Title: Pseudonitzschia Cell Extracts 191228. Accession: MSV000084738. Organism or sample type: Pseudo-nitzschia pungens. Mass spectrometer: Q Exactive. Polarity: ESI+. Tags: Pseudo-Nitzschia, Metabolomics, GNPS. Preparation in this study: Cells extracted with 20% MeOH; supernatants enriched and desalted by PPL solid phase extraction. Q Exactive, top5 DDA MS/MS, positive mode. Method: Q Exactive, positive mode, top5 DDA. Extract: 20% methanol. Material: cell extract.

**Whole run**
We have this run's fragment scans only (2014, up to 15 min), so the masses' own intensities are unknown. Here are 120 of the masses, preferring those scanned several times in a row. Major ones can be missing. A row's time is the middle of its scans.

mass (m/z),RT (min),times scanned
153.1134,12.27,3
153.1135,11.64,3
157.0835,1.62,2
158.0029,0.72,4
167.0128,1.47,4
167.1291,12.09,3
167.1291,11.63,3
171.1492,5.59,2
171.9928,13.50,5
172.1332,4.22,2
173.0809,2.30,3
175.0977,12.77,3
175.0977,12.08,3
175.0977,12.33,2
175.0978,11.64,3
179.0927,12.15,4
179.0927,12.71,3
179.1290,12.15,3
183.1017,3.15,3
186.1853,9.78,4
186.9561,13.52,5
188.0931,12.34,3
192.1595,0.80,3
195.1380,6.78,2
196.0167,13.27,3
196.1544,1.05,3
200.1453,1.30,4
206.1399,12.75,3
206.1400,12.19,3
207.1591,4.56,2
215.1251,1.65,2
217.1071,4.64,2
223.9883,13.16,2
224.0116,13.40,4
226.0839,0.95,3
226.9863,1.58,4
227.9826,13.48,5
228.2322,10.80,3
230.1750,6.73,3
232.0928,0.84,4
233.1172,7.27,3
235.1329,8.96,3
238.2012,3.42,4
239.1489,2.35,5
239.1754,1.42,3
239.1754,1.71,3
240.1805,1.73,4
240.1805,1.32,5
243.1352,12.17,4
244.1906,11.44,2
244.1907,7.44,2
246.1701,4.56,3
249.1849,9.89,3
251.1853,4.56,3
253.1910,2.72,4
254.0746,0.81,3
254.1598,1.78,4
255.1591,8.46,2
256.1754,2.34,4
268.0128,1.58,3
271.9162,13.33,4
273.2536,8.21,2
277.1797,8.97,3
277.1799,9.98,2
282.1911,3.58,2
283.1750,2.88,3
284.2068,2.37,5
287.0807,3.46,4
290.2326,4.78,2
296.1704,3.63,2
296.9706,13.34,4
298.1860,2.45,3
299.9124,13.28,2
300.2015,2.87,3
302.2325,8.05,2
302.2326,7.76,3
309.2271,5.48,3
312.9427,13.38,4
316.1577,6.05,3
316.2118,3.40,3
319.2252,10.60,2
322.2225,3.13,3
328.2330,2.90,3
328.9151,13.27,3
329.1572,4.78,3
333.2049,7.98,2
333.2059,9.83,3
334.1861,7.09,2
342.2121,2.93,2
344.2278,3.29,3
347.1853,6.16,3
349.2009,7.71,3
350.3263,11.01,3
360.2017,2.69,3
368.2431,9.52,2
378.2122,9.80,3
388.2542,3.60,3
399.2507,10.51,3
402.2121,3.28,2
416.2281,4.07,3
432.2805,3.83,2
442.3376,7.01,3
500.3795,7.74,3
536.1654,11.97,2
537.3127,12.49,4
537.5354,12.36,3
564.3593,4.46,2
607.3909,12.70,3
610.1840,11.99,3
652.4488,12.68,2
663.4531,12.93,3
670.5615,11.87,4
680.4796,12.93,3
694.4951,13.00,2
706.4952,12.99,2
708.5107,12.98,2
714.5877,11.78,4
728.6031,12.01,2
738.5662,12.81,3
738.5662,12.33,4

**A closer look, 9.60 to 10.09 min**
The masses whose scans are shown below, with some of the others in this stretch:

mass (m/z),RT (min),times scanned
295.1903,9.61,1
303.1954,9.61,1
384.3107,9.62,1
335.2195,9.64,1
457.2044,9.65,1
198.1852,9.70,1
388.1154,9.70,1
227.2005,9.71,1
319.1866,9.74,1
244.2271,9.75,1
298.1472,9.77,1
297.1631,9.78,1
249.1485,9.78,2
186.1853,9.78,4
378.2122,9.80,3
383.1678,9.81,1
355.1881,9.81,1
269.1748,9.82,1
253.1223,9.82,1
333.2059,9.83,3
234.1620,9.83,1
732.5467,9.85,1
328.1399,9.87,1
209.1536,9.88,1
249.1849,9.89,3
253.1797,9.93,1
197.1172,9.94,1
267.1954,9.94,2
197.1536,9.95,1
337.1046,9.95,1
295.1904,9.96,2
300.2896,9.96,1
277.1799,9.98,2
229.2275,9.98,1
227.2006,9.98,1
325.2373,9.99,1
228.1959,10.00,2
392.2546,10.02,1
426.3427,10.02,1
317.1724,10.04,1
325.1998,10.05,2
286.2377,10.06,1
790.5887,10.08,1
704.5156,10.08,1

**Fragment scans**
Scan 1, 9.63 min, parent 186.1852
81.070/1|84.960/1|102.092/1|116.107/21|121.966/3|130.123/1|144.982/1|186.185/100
Ion C11H24NO+, likely [M+H]+ of C11H23NO; structure open. Confidence 0.98.
Assigned peaks:
  m/z 116.107 C6H14NO+
  m/z 186.185 precursor
Ranked candidates for C11H23NO [M+H]+:
  4-methyl-N-(2-methylbutyl)pentanamide, CCC(C)CNC(=O)CCC(C)C 18%
  CCC(C)CNC(=O)C(C)C(C)C (in silico) 7%
  N-[(2S)-2-methylbutyl]hexanamide, CCCCCC(=O)NCC(C)CC 3%
  something else 72%

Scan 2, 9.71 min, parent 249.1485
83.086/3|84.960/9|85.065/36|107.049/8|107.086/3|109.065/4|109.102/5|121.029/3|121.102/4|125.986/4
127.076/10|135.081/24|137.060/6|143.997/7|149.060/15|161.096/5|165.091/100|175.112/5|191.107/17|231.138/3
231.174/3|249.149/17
The ion is C15H21O3+. Confidence 1.00.
Assigned peaks:
  m/z 85.065 C5H9O+
  m/z 107.049 C7H7O+
  m/z 109.102 C8H13+
  m/z 121.102 C9H13+
  m/z 127.076 C7H11O2+
  m/z 135.081 C9H11O+
  m/z 137.060 C8H9O2+
  m/z 149.060 C9H9O2+
  m/z 161.096 C11H13O+
  m/z 165.091 C10H13O2+
  m/z 175.112 C12H15O+
  m/z 191.107 C12H15O2+
  m/z 249.149 precursor

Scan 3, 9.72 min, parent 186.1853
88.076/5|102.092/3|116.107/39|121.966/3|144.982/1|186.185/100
The ion is C11H24NO+. Confidence 1.00.
Assigned peaks:
  m/z 88.076 C4H10NO+
  m/z 102.092 C5H12NO+
  m/z 116.107 C6H14NO+
  m/z 186.185 precursor

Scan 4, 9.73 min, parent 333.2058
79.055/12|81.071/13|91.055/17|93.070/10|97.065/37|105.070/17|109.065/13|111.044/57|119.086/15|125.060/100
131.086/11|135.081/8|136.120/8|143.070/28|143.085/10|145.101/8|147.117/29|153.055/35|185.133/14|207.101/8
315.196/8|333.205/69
Ion C20H29O4+, likely [M+H]+ of C20H28O4; structure open. Confidence 0.76.
Assigned peaks:
  m/z 79.055 C6H7+
  m/z 81.071 C6H9+
  m/z 91.055 C7H7+
  m/z 93.070 C7H9+
  m/z 97.065 C6H9O+
  m/z 105.070 C8H9+
  m/z 109.065 C7H9O+
  m/z 111.044 C6H7O2+
  m/z 119.086 C9H11+
  m/z 125.060 C7H9O2+
  m/z 131.086 C10H11+
  m/z 135.081 C9H11O+
  m/z 143.070 C7H11O3+
  m/z 143.085 C11H11+
  m/z 145.101 C11H13+
  m/z 147.117 C11H15+
  m/z 153.055 C8H9O3+
  m/z 185.133 C14H17+
  m/z 207.101 C12H15O3+
  m/z 315.196 C20H27O3+
  m/z 333.205 precursor

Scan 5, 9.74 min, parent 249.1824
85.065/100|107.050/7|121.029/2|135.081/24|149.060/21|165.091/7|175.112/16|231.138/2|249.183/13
Ion C14H26NaO2+, likely [M+Na]+ of C14H26O2; structure open. Another ion of the same compound would help confirm this. Confidence 0.91.
Assigned peaks:
  m/z 85.065 C5H9O+
  m/z 249.183 precursor

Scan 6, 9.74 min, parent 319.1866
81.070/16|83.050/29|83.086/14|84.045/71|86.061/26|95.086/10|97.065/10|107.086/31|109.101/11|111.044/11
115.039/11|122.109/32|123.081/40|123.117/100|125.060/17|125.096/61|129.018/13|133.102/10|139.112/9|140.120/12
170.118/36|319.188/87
Tentative composition C14H27N2O6+. This spectrum alone may not be enough to confirm it. Confidence 0.63.
Assigned peaks:
  m/z 81.070 C6H9+
  m/z 83.050 C5H7O+
  m/z 83.086 C6H11+
  m/z 84.045 C4H6NO+
  m/z 86.061 C4H8NO+
  m/z 95.086 C7H11+
  m/z 97.065 C6H9O+
  m/z 107.086 C8H11+
  m/z 109.101 C8H13+
  m/z 111.044 C6H7O2+
  m/z 115.039 C5H7O3+
  m/z 123.081 C8H11O+
  m/z 123.117 C9H15+
  m/z 125.060 C7H9O2+
  m/z 125.096 C8H13O+
  m/z 129.018 C5H5O4+
  m/z 133.102 C10H13+
  m/z 139.112 C9H15O+
  m/z 170.118 C9H16NO2+
  m/z 319.188 precursor

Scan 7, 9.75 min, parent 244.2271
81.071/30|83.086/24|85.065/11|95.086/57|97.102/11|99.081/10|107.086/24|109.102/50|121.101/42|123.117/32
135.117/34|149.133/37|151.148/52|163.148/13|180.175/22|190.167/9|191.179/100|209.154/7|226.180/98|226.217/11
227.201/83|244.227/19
The ion is C14H30NO2+. Confidence 1.00.
Assigned peaks:
  m/z 81.071 C6H9+
  m/z 83.086 C6H11+
  m/z 85.065 C5H9O+
  m/z 95.086 C7H11+
  m/z 97.102 C7H13+
  m/z 99.081 C6H11O+
  m/z 107.086 C8H11+
  m/z 109.102 C8H13+
  m/z 121.101 C9H13+
  m/z 123.117 C9H15+
  m/z 149.133 C11H17+
  m/z 151.148 C11H19+
  m/z 163.148 C12H19+
  m/z 180.175 C12H22N+
  m/z 191.179 C14H23+
  m/z 226.217 C14H28NO+
  m/z 227.201 C14H27O2+
  m/z 244.227 precursor

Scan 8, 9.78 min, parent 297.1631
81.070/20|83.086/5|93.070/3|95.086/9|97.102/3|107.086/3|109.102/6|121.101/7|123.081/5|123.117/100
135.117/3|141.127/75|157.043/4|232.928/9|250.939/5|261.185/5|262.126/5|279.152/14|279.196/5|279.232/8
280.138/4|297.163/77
Mass differences fit H2O to 279.152. Fragments with one fitting formula: 141.127 C9H17O+, 123.117 C9H15+, 121.101 C9H13+, 109.102 C8H13+, 95.086 C7H11+, 83.086 C6H11+, 81.070 C6H9+. No confident formula. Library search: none.

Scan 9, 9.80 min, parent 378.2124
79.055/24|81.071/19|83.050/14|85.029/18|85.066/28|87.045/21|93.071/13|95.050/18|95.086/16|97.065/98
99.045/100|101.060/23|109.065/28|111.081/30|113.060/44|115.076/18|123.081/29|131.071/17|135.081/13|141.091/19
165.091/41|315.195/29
The ion is C17H32NO8+. Confidence 0.95.
Assigned peaks:
  m/z 79.055 C6H7+
  m/z 81.071 C6H9+
  m/z 83.050 C5H7O+
  m/z 85.029 C4H5O2+
  m/z 85.066 C5H9O+
  m/z 87.045 C4H7O2+
  m/z 93.071 C7H9+
  m/z 95.050 C6H7O+
  m/z 95.086 C7H11+
  m/z 97.065 C6H9O+
  m/z 99.045 C5H7O2+
  m/z 101.060 C5H9O2+
  m/z 109.065 C7H9O+
  m/z 111.081 C7H11O+
  m/z 113.060 C6H9O2+
  m/z 115.076 C6H11O2+
  m/z 123.081 C8H11O+
  m/z 131.071 C6H11O3+
  m/z 135.081 C9H11O+
  m/z 141.091 C8H13O2+
  m/z 165.091 C10H13O2+
Ranked candidates for C17H28O8 [M+NH4]+:
  C(OCC(COCC1CO1)(COCC1CO1)COCC1CO1)C1CO1 25%
  something else 75%

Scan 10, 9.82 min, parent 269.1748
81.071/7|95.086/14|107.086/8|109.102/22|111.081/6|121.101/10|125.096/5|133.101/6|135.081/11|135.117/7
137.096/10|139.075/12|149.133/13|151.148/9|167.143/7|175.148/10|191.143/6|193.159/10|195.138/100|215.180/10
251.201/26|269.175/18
The ion is C15H25O4+. Confidence 0.99.
Assigned peaks:
  m/z 81.071 C6H9+
  m/z 95.086 C7H11+
  m/z 107.086 C8H11+
  m/z 109.102 C8H13+
  m/z 111.081 C7H11O+
  m/z 121.101 C9H13+
  m/z 125.096 C8H13O+
  m/z 133.101 C10H13+
  m/z 135.081 C9H11O+
  m/z 135.117 C10H15+
  m/z 137.096 C9H13O+
  m/z 139.075 C8H11O2+
  m/z 149.133 C11H17+
  m/z 151.148 C11H19+
  m/z 167.143 C11H19O+
  m/z 175.148 C13H19+
  m/z 191.143 C13H19O+
  m/z 193.159 C13H21O+
  m/z 195.138 C12H19O2+
  m/z 269.175 precursor

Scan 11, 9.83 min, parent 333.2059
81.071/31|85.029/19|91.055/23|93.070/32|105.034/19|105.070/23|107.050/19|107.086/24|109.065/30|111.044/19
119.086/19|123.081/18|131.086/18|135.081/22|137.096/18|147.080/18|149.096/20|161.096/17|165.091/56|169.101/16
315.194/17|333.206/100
The ion is C20H29O4+. Confidence 1.00.
Assigned peaks:
  m/z 81.071 C6H9+
  m/z 85.029 C4H5O2+
  m/z 91.055 C7H7+
  m/z 93.070 C7H9+
  m/z 105.034 C7H5O+
  m/z 105.070 C8H9+
  m/z 107.050 C7H7O+
  m/z 107.086 C8H11+
  m/z 109.065 C7H9O+
  m/z 111.044 C6H7O2+
  m/z 119.086 C9H11+
  m/z 123.081 C8H11O+
  m/z 131.086 C10H11+
  m/z 135.081 C9H11O+
  m/z 137.096 C9H13O+
  m/z 147.080 C10H11O+
  m/z 149.096 C10H13O+
  m/z 161.096 C11H13O+
  m/z 165.091 C10H13O2+
  m/z 169.101 C13H13+
  m/z 333.206 precursor

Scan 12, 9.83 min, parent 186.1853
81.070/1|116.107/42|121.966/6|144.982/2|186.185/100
Ion C11H24NO+, likely [M+H]+ of C11H23NO; structure open. Confidence 0.98.
Assigned peaks:
  m/z 116.107 C6H14NO+
  m/z 186.185 precursor
Ranked candidates for C11H23NO [M+H]+:
  4-methyl-N-(2-methylbutyl)pentanamide, CCC(C)CNC(=O)CCC(C)C 18%
  CCC(C)CNC(=O)C(C)C(C)C (in silico) 7%
  N-[(2S)-2-methylbutyl]hexanamide, CCCCCC(=O)NCC(C)CC 3%
  something else 72%

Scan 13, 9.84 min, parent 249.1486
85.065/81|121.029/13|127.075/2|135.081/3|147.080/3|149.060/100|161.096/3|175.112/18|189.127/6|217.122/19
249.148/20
The ion is C15H21O3+. Confidence 1.00.
Assigned peaks:
  m/z 85.065 C5H9O+
  m/z 121.029 C7H5O2+
  m/z 149.060 C9H9O2+
  m/z 175.112 C12H15O+
  m/z 189.127 C13H17O+
  m/z 217.122 C14H17O2+
  m/z 249.148 precursor

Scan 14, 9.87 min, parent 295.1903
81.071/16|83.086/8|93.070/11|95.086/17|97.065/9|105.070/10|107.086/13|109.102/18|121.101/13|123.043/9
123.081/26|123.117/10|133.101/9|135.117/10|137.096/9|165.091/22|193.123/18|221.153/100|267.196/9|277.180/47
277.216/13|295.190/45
Ion C17H27O4+, likely [M+H]+ of C17H26O4; structure open. Confidence 0.91.
Assigned peaks:
  m/z 81.071 C6H9+
  m/z 83.086 C6H11+
  m/z 93.070 C7H9+
  m/z 95.086 C7H11+
  m/z 97.065 C6H9O+
  m/z 105.070 C8H9+
  m/z 107.086 C8H11+
  m/z 109.102 C8H13+
  m/z 121.101 C9H13+
  m/z 123.081 C8H11O+
  m/z 123.117 C9H15+
  m/z 133.101 C10H13+
  m/z 135.117 C10H15+
  m/z 137.096 C9H13O+
  m/z 165.091 C10H13O2+
  m/z 193.123 C12H17O2+
  m/z 221.153 C14H21O2+
  m/z 267.196 C16H27O3+
  m/z 277.180 C17H25O3+
  m/z 295.190 precursor

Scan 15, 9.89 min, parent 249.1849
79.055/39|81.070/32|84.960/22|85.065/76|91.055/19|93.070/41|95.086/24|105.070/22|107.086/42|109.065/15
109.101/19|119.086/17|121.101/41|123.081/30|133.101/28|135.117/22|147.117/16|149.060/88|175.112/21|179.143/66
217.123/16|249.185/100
The ion is C16H25O2+. Confidence 1.00.
Assigned peaks:
  m/z 79.055 C6H7+
  m/z 81.070 C6H9+
  m/z 85.065 C5H9O+
  m/z 91.055 C7H7+
  m/z 93.070 C7H9+
  m/z 95.086 C7H11+
  m/z 105.070 C8H9+
  m/z 107.086 C8H11+
  m/z 109.065 C7H9O+
  m/z 109.101 C8H13+
  m/z 119.086 C9H11+
  m/z 121.101 C9H13+
  m/z 123.081 C8H11O+
  m/z 133.101 C10H13+
  m/z 135.117 C10H15+
  m/z 147.117 C11H15+
  m/z 149.060 C9H9O2+
  m/z 175.112 C12H15O+
  m/z 179.143 C12H19O+
  m/z 249.185 precursor

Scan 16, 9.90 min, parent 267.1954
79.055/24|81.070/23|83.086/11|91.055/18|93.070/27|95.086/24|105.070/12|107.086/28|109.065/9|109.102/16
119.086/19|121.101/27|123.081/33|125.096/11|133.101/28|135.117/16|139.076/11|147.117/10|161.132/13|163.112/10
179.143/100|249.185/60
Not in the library, but it fragments like FA 18:3;O offset by -28.0313 = -C2H4. (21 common, 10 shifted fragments) Ion C16H27O3+, neutral C16H26O3. The scaffold is a hypothesis.
Assigned peaks:
  m/z 79.055 C6H7+
  m/z 81.070 C6H9+
  m/z 83.086 C6H11+
  m/z 91.055 C7H7+
  m/z 93.070 C7H9+
  m/z 95.086 C7H11+
  m/z 105.070 C8H9+
  m/z 107.086 C8H11+
  m/z 109.065 C7H9O+
  m/z 109.102 C8H13+
  m/z 119.086 C9H11+
  m/z 121.101 C9H13+
  m/z 123.081 C8H11O+
  m/z 133.101 C10H13+
  m/z 135.117 C10H15+
  m/z 147.117 C11H15+
  m/z 161.132 C12H17+
  m/z 163.112 C11H15O+
  m/z 179.143 C12H19O+
  m/z 249.185 C16H25O2+

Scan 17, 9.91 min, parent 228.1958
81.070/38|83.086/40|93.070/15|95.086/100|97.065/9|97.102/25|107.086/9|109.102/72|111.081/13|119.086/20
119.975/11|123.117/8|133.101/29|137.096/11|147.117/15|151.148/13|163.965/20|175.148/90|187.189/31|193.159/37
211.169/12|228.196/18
The ion is C13H26NO2+. Confidence 1.00. Likely class: Fatty Acyls.
Assigned peaks:
  m/z 81.070 C6H9+
  m/z 83.086 C6H11+
  m/z 93.070 C7H9+
  m/z 95.086 C7H11+
  m/z 97.065 C6H9O+
  m/z 97.102 C7H13+
  m/z 107.086 C8H11+
  m/z 109.102 C8H13+
  m/z 111.081 C7H11O+
  m/z 119.086 C9H11+
  m/z 123.117 C9H15+
  m/z 133.101 C10H13+
  m/z 147.117 C11H15+
  m/z 151.148 C11H19+
  m/z 175.148 C13H19+
  m/z 193.159 C13H21O+
  m/z 211.169 C13H23O2+
  m/z 228.196 precursor

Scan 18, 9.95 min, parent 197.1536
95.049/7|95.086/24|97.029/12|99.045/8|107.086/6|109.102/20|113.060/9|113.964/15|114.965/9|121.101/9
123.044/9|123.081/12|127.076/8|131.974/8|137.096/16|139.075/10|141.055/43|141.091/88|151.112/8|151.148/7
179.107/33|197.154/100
Ion C12H21O2+, likely [M+H]+ of C12H20O2; structure open. Confidence 0.87.
Assigned peaks:
  m/z 95.049 C6H7O+
  m/z 95.086 C7H11+
  m/z 97.029 C5H5O2+
  m/z 99.045 C5H7O2+
  m/z 107.086 C8H11+
  m/z 109.102 C8H13+
  m/z 113.060 C6H9O2+
  m/z 121.101 C9H13+
  m/z 123.081 C8H11O+
  m/z 127.076 C7H11O2+
  m/z 137.096 C9H13O+
  m/z 139.075 C8H11O2+
  m/z 141.091 C8H13O2+
  m/z 151.112 C10H15O+
  m/z 151.148 C11H19+
  m/z 197.154 precursor

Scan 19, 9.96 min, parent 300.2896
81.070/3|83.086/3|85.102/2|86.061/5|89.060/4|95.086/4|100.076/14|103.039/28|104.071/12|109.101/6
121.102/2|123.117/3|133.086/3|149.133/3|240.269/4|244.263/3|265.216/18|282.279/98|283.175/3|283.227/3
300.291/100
Ion C18H38NO2+, likely [M+H]+ of C18H37NO2; structure open. Confidence 0.85.
Assigned peaks:
  m/z 86.061 C4H8NO+
  m/z 95.086 C7H11+
  m/z 100.076 C5H10NO+
  m/z 104.071 C4H10NO2+
  m/z 109.101 C8H13+
  m/z 240.269 C16H34N+
  m/z 282.279 C18H36NO+
  m/z 300.291 precursor

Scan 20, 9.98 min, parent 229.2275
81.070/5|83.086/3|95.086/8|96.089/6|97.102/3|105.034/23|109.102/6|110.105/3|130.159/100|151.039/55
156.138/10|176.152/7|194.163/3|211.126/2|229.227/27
Ion C13H29N2O+, likely [M+H]+ of C13H28N2O; structure open. Confidence 0.95.
Assigned peaks:
  m/z 81.070 C6H9+
  m/z 95.086 C7H11+
  m/z 109.102 C8H13+
  m/z 130.159 C8H20N+
  m/z 156.138 C9H18NO+
  m/z 229.227 precursor
Ranked candidates for C13H28N2O [M+H]+:
  1,1,3-tributylurea, CCCCNC(=O)N(CCCC)CCCC 22%
  something else 78%

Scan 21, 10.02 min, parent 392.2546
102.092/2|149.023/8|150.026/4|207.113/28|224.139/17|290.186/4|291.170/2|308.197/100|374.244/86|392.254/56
Ion C21H34N3O4+, likely [M+H]+ of C21H33N3O4; structure open. Confidence 0.97. Likely class: Benzene and substituted derivatives.
Assigned peaks:
  m/z 149.023 C8H5O3+
  m/z 207.113 C11H15N2O2+
  m/z 224.139 C11H18N3O2+
  m/z 308.197 C16H26N3O3+
  m/z 374.244 C21H32N3O3+
  m/z 392.254 precursor
Ranked candidates for C21H33N3O4 [M+H]+:
  CC(C)(C)C(=O)Nc1cc(NC(=O)C(C)(C)C)c(O)c(NC(=O)C(C)(C)C)c1 (in silico) 4%
  CC(C)CC(=O)Nc1cc(NC(=O)CC(C)C)c(O)c(NC(=O)CC(C)C)c1 (in silico) 4%
  CCCCC(=O)Nc1cc(NC(=O)CCCC)c(O)c(NC(=O)CCCC)c1 (in silico) 3%
  something else 89%

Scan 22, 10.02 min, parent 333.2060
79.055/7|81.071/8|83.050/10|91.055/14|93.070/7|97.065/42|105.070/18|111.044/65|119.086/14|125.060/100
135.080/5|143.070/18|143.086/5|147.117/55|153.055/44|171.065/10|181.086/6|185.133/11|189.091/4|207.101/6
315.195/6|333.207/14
Ion C20H29O4+, likely [M+H]+ of C20H28O4; structure open. Confidence 0.77.
Assigned peaks:
  m/z 79.055 C6H7+
  m/z 81.071 C6H9+
  m/z 83.050 C5H7O+
  m/z 91.055 C7H7+
  m/z 93.070 C7H9+
  m/z 97.065 C6H9O+
  m/z 105.070 C8H9+
  m/z 111.044 C6H7O2+
  m/z 119.086 C9H11+
  m/z 125.060 C7H9O2+
  m/z 135.080 C9H11O+
  m/z 143.070 C7H11O3+
  m/z 143.086 C11H11+
  m/z 147.117 C11H15+
  m/z 153.055 C8H9O3+
  m/z 171.065 C8H11O4+
  m/z 181.086 C10H13O3+
  m/z 185.133 C14H17+
  m/z 189.091 C12H13O2+
  m/z 207.101 C12H15O3+
  m/z 315.195 C20H27O3+
  m/z 333.207 precursor

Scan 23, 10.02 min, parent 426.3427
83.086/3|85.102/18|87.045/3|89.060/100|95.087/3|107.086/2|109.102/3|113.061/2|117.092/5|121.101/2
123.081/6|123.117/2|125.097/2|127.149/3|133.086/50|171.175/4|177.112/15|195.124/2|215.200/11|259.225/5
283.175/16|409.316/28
Ion C21H48NO7+, likely [M+NH4]+ of C21H44O7; structure open. Confidence 0.98. Likely class: Organooxygen compounds.
Assigned peaks:
  m/z 85.102 C6H13+
  m/z 89.060 C4H9O2+
  m/z 117.092 C6H13O2+
  m/z 123.081 C8H11O+
  m/z 133.086 C6H13O3+
  m/z 171.175 C11H23O+
  m/z 177.112 C8H17O4+
  m/z 215.200 C13H27O2+
  m/z 283.175 C12H27O7+
  m/z 409.316 C21H45O7+
Ranked candidates for C21H44O7 [M+NH4]+:
  CCCCCCCCCOCCOCCOCCOCCOCCOCCO 49%
  something else 51%

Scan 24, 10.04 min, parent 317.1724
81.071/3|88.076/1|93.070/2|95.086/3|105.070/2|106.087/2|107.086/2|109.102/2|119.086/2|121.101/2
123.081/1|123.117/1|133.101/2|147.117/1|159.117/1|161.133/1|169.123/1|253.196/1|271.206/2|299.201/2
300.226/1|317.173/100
Elutes with scan 14, and the two masses fit one molecule, C17H26O4, as [M+H]+ there and [M+Na]+ here. So this ion is probably C17H26NaO4+.
Assigned peaks:
  m/z 81.071 C6H9+
  m/z 93.070 C7H9+
  m/z 95.086 C7H11+
  m/z 105.070 C8H9+
  m/z 107.086 C8H11+
  m/z 109.102 C8H13+
  m/z 119.086 C9H11+
  m/z 121.101 C9H13+
  m/z 123.081 C8H11O+
  m/z 123.117 C9H15+
  m/z 133.101 C10H13+
  m/z 147.117 C11H15+
  m/z 159.117 C12H15+
  m/z 161.133 C12H17+
  m/z 169.123 C10H17O2+
  m/z 317.173 precursor

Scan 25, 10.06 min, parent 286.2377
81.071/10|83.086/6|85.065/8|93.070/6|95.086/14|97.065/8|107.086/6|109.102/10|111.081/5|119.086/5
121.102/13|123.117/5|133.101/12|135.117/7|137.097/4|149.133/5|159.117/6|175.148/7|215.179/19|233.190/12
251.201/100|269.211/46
The ion is C16H32NO3+. Confidence 1.00.
Assigned peaks:
  m/z 81.071 C6H9+
  m/z 83.086 C6H11+
  m/z 85.065 C5H9O+
  m/z 93.070 C7H9+
  m/z 95.086 C7H11+
  m/z 97.065 C6H9O+
  m/z 107.086 C8H11+
  m/z 109.102 C8H13+
  m/z 111.081 C7H11O+
  m/z 119.086 C9H11+
  m/z 121.102 C9H13+
  m/z 123.117 C9H15+
  m/z 133.101 C10H13+
  m/z 135.117 C10H15+
  m/z 149.133 C11H17+
  m/z 175.148 C13H19+
  m/z 215.179 C16H23+
  m/z 233.190 C16H25O+
  m/z 251.201 C16H27O2+
  m/z 269.211 C16H29O3+

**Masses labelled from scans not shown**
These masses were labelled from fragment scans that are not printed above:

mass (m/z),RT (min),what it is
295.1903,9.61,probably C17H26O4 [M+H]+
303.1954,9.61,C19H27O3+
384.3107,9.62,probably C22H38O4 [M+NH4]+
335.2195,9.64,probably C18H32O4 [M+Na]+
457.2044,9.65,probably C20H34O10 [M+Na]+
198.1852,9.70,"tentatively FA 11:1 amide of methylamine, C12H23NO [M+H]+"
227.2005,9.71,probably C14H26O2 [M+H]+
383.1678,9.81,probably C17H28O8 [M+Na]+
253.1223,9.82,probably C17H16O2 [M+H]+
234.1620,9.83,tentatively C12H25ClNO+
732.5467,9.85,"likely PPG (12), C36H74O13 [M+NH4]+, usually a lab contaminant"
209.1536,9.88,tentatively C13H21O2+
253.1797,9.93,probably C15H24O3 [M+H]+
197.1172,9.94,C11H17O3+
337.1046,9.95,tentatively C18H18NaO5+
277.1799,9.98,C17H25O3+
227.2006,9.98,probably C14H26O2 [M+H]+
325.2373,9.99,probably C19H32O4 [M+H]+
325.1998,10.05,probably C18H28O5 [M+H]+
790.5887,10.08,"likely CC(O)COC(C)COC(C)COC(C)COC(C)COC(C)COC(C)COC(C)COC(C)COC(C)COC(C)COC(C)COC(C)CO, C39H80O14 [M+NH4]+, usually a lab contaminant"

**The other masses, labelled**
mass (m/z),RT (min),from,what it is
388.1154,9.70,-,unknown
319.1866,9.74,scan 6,tentatively C14H27N2O6+
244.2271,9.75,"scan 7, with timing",probably [M+NH4]+ of the molecule that gives 227.2005 (C14H26O2)
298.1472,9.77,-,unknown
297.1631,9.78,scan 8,unknown
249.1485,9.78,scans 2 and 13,C15H21O3+
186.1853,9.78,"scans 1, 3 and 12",probably C11H23NO [M+H]+
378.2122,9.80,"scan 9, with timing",probably [M+NH4]+ of the molecule that gives 383.1678 (C17H28O8)
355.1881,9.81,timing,probably [M+Na]+ of the molecule that gives 333.2059 (C20H28O4)
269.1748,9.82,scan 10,C15H25O4+
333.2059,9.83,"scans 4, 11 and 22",probably C20H28O4 [M+H]+
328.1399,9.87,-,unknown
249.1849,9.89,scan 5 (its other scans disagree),probably C14H26O2 [M+Na]+
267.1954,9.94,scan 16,C16H27O3+
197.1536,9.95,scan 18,probably C12H20O2 [M+H]+
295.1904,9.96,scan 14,probably C17H26O4 [M+H]+
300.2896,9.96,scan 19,probably C18H37NO2 [M+H]+
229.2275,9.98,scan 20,probably C13H28N2O [M+H]+
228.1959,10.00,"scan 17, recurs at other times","C13H26NO2+ (perhaps background, or a peak's tail)"
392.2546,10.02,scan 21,probably C21H33N3O4 [M+H]+
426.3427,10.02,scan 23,probably C21H44O7 [M+NH4]+
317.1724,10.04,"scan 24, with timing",probably [M+Na]+ of the molecule that gives 295.1904 (C17H26O4)
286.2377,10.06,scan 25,C16H32NO3+
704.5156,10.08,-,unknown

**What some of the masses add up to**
- At 9.71 min, 2 masses probably come from one molecule, C14H26O2: 227.2005 [M+H]+ and 244.2271 [M+NH4]+.
- At 9.81 min, 2 masses probably come from one molecule, C17H28O8: 383.1678 [M+Na]+ and 378.2122 [M+NH4]+.
- At 9.83 min, 2 masses probably come from one molecule, C20H28O4: 333.2059 [M+H]+ and 355.1881 [M+Na]+.
- At 9.96 min, 2 masses probably come from one molecule, C17H26O4: 295.1904 [M+H]+ and 317.1724 [M+Na]+.